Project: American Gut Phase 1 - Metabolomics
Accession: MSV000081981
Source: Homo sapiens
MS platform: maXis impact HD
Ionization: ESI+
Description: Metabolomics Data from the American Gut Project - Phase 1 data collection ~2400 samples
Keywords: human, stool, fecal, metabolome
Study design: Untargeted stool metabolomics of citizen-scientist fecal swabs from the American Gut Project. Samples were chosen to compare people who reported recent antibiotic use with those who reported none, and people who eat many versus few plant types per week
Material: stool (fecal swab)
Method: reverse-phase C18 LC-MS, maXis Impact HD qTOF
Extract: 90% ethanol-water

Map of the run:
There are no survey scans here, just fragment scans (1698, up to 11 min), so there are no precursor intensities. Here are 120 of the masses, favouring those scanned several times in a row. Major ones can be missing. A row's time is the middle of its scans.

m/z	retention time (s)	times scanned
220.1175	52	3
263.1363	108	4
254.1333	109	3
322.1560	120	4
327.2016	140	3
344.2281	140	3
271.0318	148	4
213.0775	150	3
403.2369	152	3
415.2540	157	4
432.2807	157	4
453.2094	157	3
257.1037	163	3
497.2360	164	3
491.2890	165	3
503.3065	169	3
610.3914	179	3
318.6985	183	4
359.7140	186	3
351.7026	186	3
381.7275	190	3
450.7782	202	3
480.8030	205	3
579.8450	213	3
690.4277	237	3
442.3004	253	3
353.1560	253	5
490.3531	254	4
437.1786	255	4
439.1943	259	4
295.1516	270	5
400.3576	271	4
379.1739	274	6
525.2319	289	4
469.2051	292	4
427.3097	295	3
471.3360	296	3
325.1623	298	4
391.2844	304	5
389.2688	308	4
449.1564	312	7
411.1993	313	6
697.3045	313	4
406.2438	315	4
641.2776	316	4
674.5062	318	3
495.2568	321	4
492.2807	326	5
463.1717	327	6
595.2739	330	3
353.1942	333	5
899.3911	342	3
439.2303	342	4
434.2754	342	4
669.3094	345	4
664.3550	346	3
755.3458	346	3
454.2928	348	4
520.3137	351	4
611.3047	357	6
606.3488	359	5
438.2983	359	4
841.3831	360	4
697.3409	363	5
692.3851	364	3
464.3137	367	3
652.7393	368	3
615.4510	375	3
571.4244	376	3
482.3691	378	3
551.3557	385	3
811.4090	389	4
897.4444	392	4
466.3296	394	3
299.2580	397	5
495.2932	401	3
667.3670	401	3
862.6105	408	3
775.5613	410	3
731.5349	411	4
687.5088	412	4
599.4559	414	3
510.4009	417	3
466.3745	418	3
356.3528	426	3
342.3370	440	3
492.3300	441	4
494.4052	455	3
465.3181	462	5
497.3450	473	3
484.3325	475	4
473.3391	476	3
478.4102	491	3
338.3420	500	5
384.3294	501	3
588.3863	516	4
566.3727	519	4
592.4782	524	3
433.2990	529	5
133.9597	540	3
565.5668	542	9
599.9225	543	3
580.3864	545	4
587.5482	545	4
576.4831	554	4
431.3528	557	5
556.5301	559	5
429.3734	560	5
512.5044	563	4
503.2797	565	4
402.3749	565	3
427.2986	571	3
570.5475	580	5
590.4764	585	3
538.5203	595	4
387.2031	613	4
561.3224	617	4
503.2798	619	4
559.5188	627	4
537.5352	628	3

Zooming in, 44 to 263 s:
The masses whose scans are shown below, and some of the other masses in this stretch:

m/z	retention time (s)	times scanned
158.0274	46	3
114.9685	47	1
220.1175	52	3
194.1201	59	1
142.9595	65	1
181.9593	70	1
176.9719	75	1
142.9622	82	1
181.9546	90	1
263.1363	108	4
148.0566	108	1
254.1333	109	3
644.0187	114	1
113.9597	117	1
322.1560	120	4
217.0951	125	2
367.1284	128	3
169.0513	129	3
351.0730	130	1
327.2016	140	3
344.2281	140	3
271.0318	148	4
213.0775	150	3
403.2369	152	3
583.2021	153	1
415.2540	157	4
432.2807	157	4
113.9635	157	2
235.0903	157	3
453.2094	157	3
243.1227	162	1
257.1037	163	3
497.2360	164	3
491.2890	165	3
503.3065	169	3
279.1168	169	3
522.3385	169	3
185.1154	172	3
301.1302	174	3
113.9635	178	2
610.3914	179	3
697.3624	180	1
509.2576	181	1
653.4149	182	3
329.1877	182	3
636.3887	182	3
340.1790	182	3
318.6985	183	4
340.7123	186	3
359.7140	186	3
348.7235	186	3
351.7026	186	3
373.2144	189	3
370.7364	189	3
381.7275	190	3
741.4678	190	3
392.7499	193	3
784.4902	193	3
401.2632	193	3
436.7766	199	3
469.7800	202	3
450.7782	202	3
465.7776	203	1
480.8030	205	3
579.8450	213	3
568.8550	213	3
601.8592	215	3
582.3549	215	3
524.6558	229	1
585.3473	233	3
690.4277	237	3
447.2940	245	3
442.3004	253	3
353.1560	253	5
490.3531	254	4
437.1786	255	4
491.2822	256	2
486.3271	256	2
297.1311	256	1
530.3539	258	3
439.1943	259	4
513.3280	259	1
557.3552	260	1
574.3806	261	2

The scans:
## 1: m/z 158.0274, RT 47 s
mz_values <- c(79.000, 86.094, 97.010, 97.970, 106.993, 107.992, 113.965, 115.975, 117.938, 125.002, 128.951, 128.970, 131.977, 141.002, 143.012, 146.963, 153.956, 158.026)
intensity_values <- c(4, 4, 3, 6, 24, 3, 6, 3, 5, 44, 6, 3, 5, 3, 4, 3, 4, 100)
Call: Tentative composition C6H8NO2S+. The call may need more than this one scan.

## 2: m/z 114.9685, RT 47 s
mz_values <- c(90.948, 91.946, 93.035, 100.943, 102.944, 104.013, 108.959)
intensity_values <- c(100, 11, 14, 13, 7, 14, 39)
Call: Reads as inorganic or metal-containing ion. (p = 0.80)

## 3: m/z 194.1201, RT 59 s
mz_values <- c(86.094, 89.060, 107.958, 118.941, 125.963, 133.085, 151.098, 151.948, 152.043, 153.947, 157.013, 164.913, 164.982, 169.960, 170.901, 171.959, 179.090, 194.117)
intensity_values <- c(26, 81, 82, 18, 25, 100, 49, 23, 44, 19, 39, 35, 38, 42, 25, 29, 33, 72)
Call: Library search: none. No formula scored well. By mass alone: 89.060 C4H9O2+. Commonly read as 89.060 (polyethylene glycol unit), though other structures fit.

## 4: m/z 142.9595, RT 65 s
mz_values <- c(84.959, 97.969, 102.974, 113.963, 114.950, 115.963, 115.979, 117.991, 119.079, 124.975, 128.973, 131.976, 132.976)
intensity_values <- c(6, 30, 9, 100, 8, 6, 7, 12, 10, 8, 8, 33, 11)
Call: Reads as inorganic or metal-containing ion. (p = 0.80)

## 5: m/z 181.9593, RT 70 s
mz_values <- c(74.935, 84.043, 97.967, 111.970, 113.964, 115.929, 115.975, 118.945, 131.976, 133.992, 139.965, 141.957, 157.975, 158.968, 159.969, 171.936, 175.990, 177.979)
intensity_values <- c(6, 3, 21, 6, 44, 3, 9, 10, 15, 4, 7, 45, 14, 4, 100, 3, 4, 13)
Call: Reads as inorganic or metal-containing ion. (p = 0.80)

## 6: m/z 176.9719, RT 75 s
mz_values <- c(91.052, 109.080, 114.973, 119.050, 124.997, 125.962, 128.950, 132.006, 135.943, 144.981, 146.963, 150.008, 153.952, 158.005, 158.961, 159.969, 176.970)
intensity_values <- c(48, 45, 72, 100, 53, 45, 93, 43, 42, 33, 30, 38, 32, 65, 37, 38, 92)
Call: Tentative composition CH7O6P2+. Much of the strong signal is not assigned to this ion.

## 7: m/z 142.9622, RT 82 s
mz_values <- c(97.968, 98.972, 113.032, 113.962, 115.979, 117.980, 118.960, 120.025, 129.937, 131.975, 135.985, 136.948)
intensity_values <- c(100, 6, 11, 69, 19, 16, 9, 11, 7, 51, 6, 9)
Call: Reads as inorganic or metal-containing ion. (p = 0.80)

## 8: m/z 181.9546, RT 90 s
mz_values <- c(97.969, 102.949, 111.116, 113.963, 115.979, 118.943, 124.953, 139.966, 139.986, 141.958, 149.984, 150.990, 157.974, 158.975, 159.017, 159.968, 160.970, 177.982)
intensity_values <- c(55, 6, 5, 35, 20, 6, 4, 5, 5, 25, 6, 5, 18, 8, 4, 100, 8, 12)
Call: Reads as inorganic or metal-containing ion. (p = 0.80)

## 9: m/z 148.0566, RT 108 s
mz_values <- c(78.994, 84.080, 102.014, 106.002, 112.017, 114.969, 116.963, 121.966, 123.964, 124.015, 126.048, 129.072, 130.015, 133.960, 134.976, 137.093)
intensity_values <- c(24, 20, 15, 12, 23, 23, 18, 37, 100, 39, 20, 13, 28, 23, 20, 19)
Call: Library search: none. No formula scored well. Losses from the precursor: C2H6O to 102.014.

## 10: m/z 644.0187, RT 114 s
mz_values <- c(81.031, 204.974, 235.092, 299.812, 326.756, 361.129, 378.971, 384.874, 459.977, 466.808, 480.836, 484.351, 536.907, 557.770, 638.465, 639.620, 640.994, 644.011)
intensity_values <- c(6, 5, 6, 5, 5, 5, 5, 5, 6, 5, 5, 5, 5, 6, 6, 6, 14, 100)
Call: Reads as inorganic or metal-containing ion. (p = 0.65)

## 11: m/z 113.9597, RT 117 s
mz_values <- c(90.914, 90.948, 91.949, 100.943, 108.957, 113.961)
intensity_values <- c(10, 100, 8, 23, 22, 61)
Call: Reads as inorganic or metal-containing ion. (p = 0.80)

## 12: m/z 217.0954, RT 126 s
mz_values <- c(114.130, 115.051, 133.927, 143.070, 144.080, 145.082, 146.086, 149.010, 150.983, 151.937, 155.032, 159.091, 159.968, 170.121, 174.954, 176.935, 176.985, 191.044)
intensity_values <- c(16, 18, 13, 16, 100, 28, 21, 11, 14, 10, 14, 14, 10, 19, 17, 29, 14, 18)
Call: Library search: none. No formula scored well. By mass alone: 159.091 C10H11N2+, 144.080 C10H10N+.

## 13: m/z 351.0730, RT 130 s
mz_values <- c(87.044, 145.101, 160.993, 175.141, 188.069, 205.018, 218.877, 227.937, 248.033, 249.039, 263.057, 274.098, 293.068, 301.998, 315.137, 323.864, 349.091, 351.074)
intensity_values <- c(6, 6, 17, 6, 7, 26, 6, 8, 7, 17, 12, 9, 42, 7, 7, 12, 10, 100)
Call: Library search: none. No formula scored well. By mass alone: 145.101 C11H13+, 87.044 C4H7O2+.

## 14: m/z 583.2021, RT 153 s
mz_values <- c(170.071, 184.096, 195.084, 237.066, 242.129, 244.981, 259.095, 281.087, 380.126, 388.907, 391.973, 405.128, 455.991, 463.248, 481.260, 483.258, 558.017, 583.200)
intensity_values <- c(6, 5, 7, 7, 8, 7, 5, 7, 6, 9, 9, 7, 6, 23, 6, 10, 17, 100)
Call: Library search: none. No formula scored well. Losses from the precursor: C12H20O10 to 259.095. By mass alone: 170.071 C10H8N3+.

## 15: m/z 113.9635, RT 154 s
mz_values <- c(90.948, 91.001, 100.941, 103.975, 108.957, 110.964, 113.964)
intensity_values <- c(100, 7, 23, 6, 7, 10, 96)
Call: Reads as inorganic or metal-containing ion. (p = 0.80)

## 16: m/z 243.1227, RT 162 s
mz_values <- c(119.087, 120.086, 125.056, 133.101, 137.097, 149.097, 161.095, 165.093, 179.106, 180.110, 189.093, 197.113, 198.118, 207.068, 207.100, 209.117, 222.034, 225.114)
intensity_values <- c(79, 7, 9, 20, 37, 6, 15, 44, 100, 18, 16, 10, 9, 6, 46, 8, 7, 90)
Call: The ion is C12H19O5+. A better scan would help confirm this.

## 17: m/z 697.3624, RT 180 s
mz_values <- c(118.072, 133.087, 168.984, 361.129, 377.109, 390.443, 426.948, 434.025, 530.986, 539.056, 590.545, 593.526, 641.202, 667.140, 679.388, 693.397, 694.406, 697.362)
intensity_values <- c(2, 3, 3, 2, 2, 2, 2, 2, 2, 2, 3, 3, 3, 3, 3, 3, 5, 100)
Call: The ion is C30H58NaO16+. This ion alone may not settle the call.

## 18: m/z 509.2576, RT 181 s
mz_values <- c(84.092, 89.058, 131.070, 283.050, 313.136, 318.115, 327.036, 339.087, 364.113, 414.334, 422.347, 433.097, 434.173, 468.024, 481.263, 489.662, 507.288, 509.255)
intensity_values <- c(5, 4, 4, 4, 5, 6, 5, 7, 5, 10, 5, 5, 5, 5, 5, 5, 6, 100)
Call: The ion is C21H42NaO12+. This ion alone may not settle the call.

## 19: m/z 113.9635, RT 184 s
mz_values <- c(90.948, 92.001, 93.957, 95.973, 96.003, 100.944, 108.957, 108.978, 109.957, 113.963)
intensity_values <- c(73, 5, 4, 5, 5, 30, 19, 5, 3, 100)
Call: Reads as inorganic or metal-containing ion. (p = 0.80)

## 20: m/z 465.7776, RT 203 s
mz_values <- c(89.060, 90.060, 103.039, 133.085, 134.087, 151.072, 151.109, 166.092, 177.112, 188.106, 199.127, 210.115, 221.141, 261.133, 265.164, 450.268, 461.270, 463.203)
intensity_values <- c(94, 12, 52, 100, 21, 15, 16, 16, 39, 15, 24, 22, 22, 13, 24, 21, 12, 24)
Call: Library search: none. No formula scored well. By mass alone: 103.039 C4H7O3+, 89.060 C4H9O2+. Commonly read as 89.060 (polyethylene glycol unit), though other structures fit.

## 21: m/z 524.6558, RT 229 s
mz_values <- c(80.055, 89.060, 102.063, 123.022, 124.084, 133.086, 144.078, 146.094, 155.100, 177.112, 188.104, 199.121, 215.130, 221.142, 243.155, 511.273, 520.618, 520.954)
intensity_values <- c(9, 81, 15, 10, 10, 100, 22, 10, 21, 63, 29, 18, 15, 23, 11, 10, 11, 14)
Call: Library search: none. No formula scored well. By mass alone: 133.086 C6H13O3+, 89.060 C4H9O2+. Commonly read as 133.086 (polyethylene glycol unit), 89.060 (polyethylene glycol unit), though other structures fit.

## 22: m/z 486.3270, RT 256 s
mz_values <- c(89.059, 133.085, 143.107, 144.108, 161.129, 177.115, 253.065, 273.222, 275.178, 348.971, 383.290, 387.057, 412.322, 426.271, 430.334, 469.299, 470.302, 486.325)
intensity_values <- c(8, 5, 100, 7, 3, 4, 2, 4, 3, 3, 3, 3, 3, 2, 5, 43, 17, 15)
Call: Tentatively CCCCCC(=O)OCCOCCOCCOCCOCCOCCOCCOCCO (C22H44O10, [M+NH4]+). (p = 0.56).
Structure candidates for C22H44O10 [M+NH4]+, most likely first: CCCCCC(=O)OCCOCCOCCOCCOCCOCCOCCOCCO, p=0.56 | not listed, p=0.44
Annotated peaks: 89.059 C4H9O2+ | 133.085 C6H13O3+ | 143.107 C8H15O2+ | 469.299 C22H45O10+ (loss of NH3) | 486.325 C22H48NO10+ precursor

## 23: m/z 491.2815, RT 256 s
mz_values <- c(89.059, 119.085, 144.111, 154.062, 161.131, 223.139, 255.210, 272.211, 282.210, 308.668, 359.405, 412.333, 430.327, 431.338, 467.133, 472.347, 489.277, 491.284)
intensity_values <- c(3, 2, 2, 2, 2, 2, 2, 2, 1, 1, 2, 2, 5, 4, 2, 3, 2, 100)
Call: Comes out with scan 22, and together they fit one molecule, C22H44O10, as [M+NH4]+ there and [M+Na]+ here. So this ion is probably C22H44NaO10+.

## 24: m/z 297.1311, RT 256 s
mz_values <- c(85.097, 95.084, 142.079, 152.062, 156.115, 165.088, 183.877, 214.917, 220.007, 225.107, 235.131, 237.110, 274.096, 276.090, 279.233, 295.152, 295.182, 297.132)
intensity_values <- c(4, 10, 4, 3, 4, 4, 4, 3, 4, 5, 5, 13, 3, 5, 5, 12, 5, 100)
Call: Tentative composition C13H22NaO6+.

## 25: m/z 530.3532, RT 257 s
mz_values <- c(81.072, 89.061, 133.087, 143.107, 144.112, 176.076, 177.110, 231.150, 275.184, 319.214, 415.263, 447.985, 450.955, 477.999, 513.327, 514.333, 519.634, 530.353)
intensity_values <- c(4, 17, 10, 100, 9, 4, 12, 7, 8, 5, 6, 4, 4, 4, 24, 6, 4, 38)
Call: Ion C24H52NO11+, likely [M+NH4]+ of C24H48O11; structure open. (p = 0.92). Likely class: Fatty Acyls. A better scan would help confirm this.
Structure candidates for C24H48O11 [M+NH4]+, most likely first: CCCCCC(=O)OCCOCCOCCOCCOCCOCCOCCOCCOCCO, p=0.39 | CCC(C)CC(=O)OCCOCCOCCOCCOCCOCCOCCOCCOCCO (in silico), p=0.06 | not listed, p=0.55
Annotated peaks: 143.107 C8H15O2+ | 275.184 C14H27O5+ | 513.327 C24H49O11+ (loss of NH3) | 530.353 C24H52NO11+ precursor

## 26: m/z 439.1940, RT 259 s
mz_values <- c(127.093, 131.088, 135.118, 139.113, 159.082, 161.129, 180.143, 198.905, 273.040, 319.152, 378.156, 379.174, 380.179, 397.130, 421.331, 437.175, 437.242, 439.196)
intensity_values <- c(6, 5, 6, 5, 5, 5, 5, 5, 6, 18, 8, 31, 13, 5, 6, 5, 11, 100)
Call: Tentative composition C20H32NaO9+.

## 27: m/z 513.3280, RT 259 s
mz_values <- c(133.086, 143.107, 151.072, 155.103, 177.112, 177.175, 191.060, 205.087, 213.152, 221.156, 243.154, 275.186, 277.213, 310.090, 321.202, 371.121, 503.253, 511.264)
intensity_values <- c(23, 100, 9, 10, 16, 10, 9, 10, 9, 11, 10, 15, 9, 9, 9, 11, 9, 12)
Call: Elutes with scan 25, and the two masses fit one molecule, C24H48O11, as [M+NH4]+ there and [M+H]+ here. The ion is then C24H49O11+.
Structure candidates for C24H48O11 [M+H]+, most likely first: CCC(C)(C)C(=O)OCCOCCOCCOCCOCCOCCOCCOCCOCCO, p=0.12 | not listed, p=0.88
Annotated peaks: 133.086 C6H13O3+ | 143.107 C8H15O2+ | 177.112 C8H17O4+ | 275.186 C14H27O5+

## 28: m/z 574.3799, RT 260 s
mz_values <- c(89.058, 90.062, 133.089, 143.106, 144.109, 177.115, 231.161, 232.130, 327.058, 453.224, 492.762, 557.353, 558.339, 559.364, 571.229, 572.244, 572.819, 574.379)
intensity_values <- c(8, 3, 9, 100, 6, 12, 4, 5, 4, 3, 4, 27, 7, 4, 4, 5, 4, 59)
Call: Tentatively CCCCCC(=O)OCCOCCOCCOCCOCCOCCOCCOCCOCCOCCO (C26H52O12, [M+NH4]+). (p = 0.65).
Structure candidates for C26H52O12 [M+NH4]+, most likely first: CCCCCC(=O)OCCOCCOCCOCCOCCOCCOCCOCCOCCOCCO, p=0.65 | CCC(C)(C)C(=O)OCCOCCOCCOCCOCCOCCOCCOCCOCCOCCO, p=0.04 | not listed, p=0.31
Annotated peaks: 143.106 C8H15O2+ | 177.115 C11H15NO+• | 557.353 C26H53O12+ (loss of NH3) | 574.379 C26H56NO12+ precursor

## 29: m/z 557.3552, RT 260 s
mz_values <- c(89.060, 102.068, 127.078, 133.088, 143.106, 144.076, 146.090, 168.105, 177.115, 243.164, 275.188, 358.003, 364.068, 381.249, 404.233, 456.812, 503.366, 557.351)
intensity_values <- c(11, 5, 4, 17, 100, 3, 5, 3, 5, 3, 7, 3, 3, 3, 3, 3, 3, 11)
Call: Elutes with scan 28, and the two masses fit one molecule, C26H52O12, as [M+NH4]+ there and [M+H]+ here. So this ion is probably C26H53O12+.
Annotated peaks: 89.060 C4H9O2+ | 143.106 C8H15O2+ | 557.351 C26H53O12+ precursor

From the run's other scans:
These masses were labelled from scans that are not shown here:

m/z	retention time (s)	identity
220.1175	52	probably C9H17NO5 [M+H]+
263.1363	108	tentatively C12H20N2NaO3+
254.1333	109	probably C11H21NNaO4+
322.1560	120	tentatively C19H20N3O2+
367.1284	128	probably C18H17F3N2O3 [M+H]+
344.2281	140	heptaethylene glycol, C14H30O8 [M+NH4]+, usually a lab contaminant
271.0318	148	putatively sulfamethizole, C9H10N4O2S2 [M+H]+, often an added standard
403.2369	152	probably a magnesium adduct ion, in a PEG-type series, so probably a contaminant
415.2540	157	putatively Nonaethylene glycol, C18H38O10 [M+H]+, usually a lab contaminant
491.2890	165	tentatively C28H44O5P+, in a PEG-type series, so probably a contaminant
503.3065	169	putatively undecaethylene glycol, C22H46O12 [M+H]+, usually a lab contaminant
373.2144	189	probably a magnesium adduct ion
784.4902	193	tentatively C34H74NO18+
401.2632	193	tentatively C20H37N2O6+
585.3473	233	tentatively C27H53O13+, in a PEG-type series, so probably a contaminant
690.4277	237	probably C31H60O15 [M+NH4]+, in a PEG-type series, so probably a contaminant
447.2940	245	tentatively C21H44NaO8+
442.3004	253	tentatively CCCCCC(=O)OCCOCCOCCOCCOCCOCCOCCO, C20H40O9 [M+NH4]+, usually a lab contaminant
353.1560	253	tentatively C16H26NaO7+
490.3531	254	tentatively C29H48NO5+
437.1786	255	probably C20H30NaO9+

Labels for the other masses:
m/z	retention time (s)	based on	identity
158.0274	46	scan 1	tentatively C6H8NO2S+
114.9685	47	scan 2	probably an inorganic or metal-containing ion
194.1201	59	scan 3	unassigned
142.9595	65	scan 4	probably an inorganic or metal-containing ion
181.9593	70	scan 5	probably an inorganic or metal-containing ion
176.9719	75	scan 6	tentatively CH7O6P2+ (the spectrum may be mixed)
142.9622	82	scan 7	probably an inorganic or metal-containing ion
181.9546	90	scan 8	probably an inorganic or metal-containing ion
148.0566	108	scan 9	unassigned
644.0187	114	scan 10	probably an inorganic or metal-containing ion
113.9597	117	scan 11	probably an inorganic or metal-containing ion
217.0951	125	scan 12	unassigned
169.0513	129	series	likely an ethoxylated polymer, in a series 44.026 Da apart in neutral mass
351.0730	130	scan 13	unassigned
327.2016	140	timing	probably [M+H]+ of the molecule that gives 344.2281 (heptaethylene glycol), usually a lab contaminant
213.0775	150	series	likely an ethoxylated polymer, in a series 44.026 Da apart in neutral mass
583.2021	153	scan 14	unassigned
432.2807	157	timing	probably [M+NH4]+ of the molecule that gives 415.2540 (putatively Nonaethylene glycol), usually a lab contaminant
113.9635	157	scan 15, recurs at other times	probably an inorganic or metal-containing ion (perhaps background, or a peak's tail)
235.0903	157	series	likely an ethoxylated polymer, in a series 44.026 Da apart in neutral mass
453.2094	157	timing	probably [M+K]+ of the molecule that gives 415.2540 (putatively Nonaethylene glycol), usually a lab contaminant
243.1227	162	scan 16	probably C12H19O5+
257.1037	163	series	likely an ethoxylated polymer, in a series 44.026 Da apart in neutral mass
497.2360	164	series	likely an ethoxylated polymer, in a series 44.026 Da apart in neutral mass
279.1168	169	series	likely an ethoxylated polymer, in a series 44.026 Da apart in neutral mass
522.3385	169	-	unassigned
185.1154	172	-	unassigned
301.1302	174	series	likely an ethoxylated polymer, in a series 44.026 Da apart in neutral mass
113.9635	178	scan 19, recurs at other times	probably an inorganic or metal-containing ion (perhaps background, or a peak's tail)
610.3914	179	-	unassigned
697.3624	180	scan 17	probably C30H58NaO16+
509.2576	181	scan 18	probably C21H42NaO12+
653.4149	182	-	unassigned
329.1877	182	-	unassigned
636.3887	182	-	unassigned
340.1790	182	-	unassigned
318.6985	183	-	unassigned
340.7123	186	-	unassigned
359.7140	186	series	likely an ethoxylated polymer, in a series 44.026 Da apart in neutral mass
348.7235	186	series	likely an ethoxylated polymer, in a series 44.026 Da apart in neutral mass
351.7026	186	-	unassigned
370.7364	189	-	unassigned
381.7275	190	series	likely an ethoxylated polymer, in a series 44.026 Da apart in neutral mass
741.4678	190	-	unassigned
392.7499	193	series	likely an ethoxylated polymer, in a series 44.026 Da apart in neutral mass
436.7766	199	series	likely an ethoxylated polymer, in a series 44.026 Da apart in neutral mass
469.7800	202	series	likely an ethoxylated polymer, in a series 44.026 Da apart in neutral mass
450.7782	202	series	likely an ethoxylated polymer, in a series 44.026 Da apart in neutral mass
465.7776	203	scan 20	unassigned
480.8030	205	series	likely an ethoxylated polymer, in a series 44.026 Da apart in neutral mass
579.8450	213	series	likely an ethoxylated polymer, in a series 44.026 Da apart in neutral mass
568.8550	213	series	likely an ethoxylated polymer, in a series 44.026 Da apart in neutral mass
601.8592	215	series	likely an ethoxylated polymer, in a series 44.026 Da apart in neutral mass
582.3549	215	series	likely an ethoxylated polymer, in a series 44.026 Da apart in neutral mass
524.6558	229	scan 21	unassigned
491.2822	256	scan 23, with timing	probably [M+Na]+ of the molecule that gives 486.3271 (tentatively CCCCCC(=O)OCCOCCOCCOCCOCCOCCOCCOCCO), usually a lab contaminant
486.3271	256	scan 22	tentatively CCCCCC(=O)OCCOCCOCCOCCOCCOCCOCCOCCO, C22H44O10 [M+NH4]+, usually a lab contaminant
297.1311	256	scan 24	tentatively C13H22NaO6+
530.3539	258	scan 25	probably C24H48O11 [M+NH4]+, in a PEG-type series, so probably a contaminant
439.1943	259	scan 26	tentatively C20H32NaO9+
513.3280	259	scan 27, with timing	probably [M+H]+ of the molecule that gives 530.3539 (C24H48O11), in a PEG-type series, so probably a contaminant
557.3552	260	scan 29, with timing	probably [M+H]+ of the molecule that gives 574.3806 (tentatively CCCCCC(=O)OCCOCCOCCOCCOCCOCCOCCOCCOCCOCCO), usually a lab contaminant
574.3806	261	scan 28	tentatively CCCCCC(=O)OCCOCCOCCOCCOCCOCCOCCOCCOCCOCCO, C26H52O12 [M+NH4]+, usually a lab contaminant

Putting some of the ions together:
- At 140 s, 2 masses probably come from one molecule, heptaethylene glycol (C14H30O8), usually a lab contaminant: 344.2281 [M+NH4]+ and 327.2016 [M+H]+.
- At 157 s, 3 masses probably come from one molecule, putatively Nonaethylene glycol (C18H38O10), usually a lab contaminant: 415.2540 [M+H]+, 432.2807 [M+NH4]+ and 453.2094 [M+K]+.
- At 256 s, 2 masses probably come from one molecule, tentatively CCCCCC(=O)OCCOCCOCCOCCOCCOCCOCCOCCO (C22H44O10), usually a lab contaminant: 486.3271 [M+NH4]+ and 491.2822 [M+Na]+.
- At 258 s, 2 masses probably come from one molecule, C24H48O11, in a PEG-type series, so probably a contaminant: 530.3539 [M+NH4]+ and 513.3280 [M+H]+.
- At 261 s, 2 masses probably come from one molecule, tentatively CCCCCC(=O)OCCOCCOCCOCCOCCOCCOCCOCCOCCOCCO (C26H52O12), usually a lab contaminant: 574.3806 [M+NH4]+ and 557.3552 [M+H]+.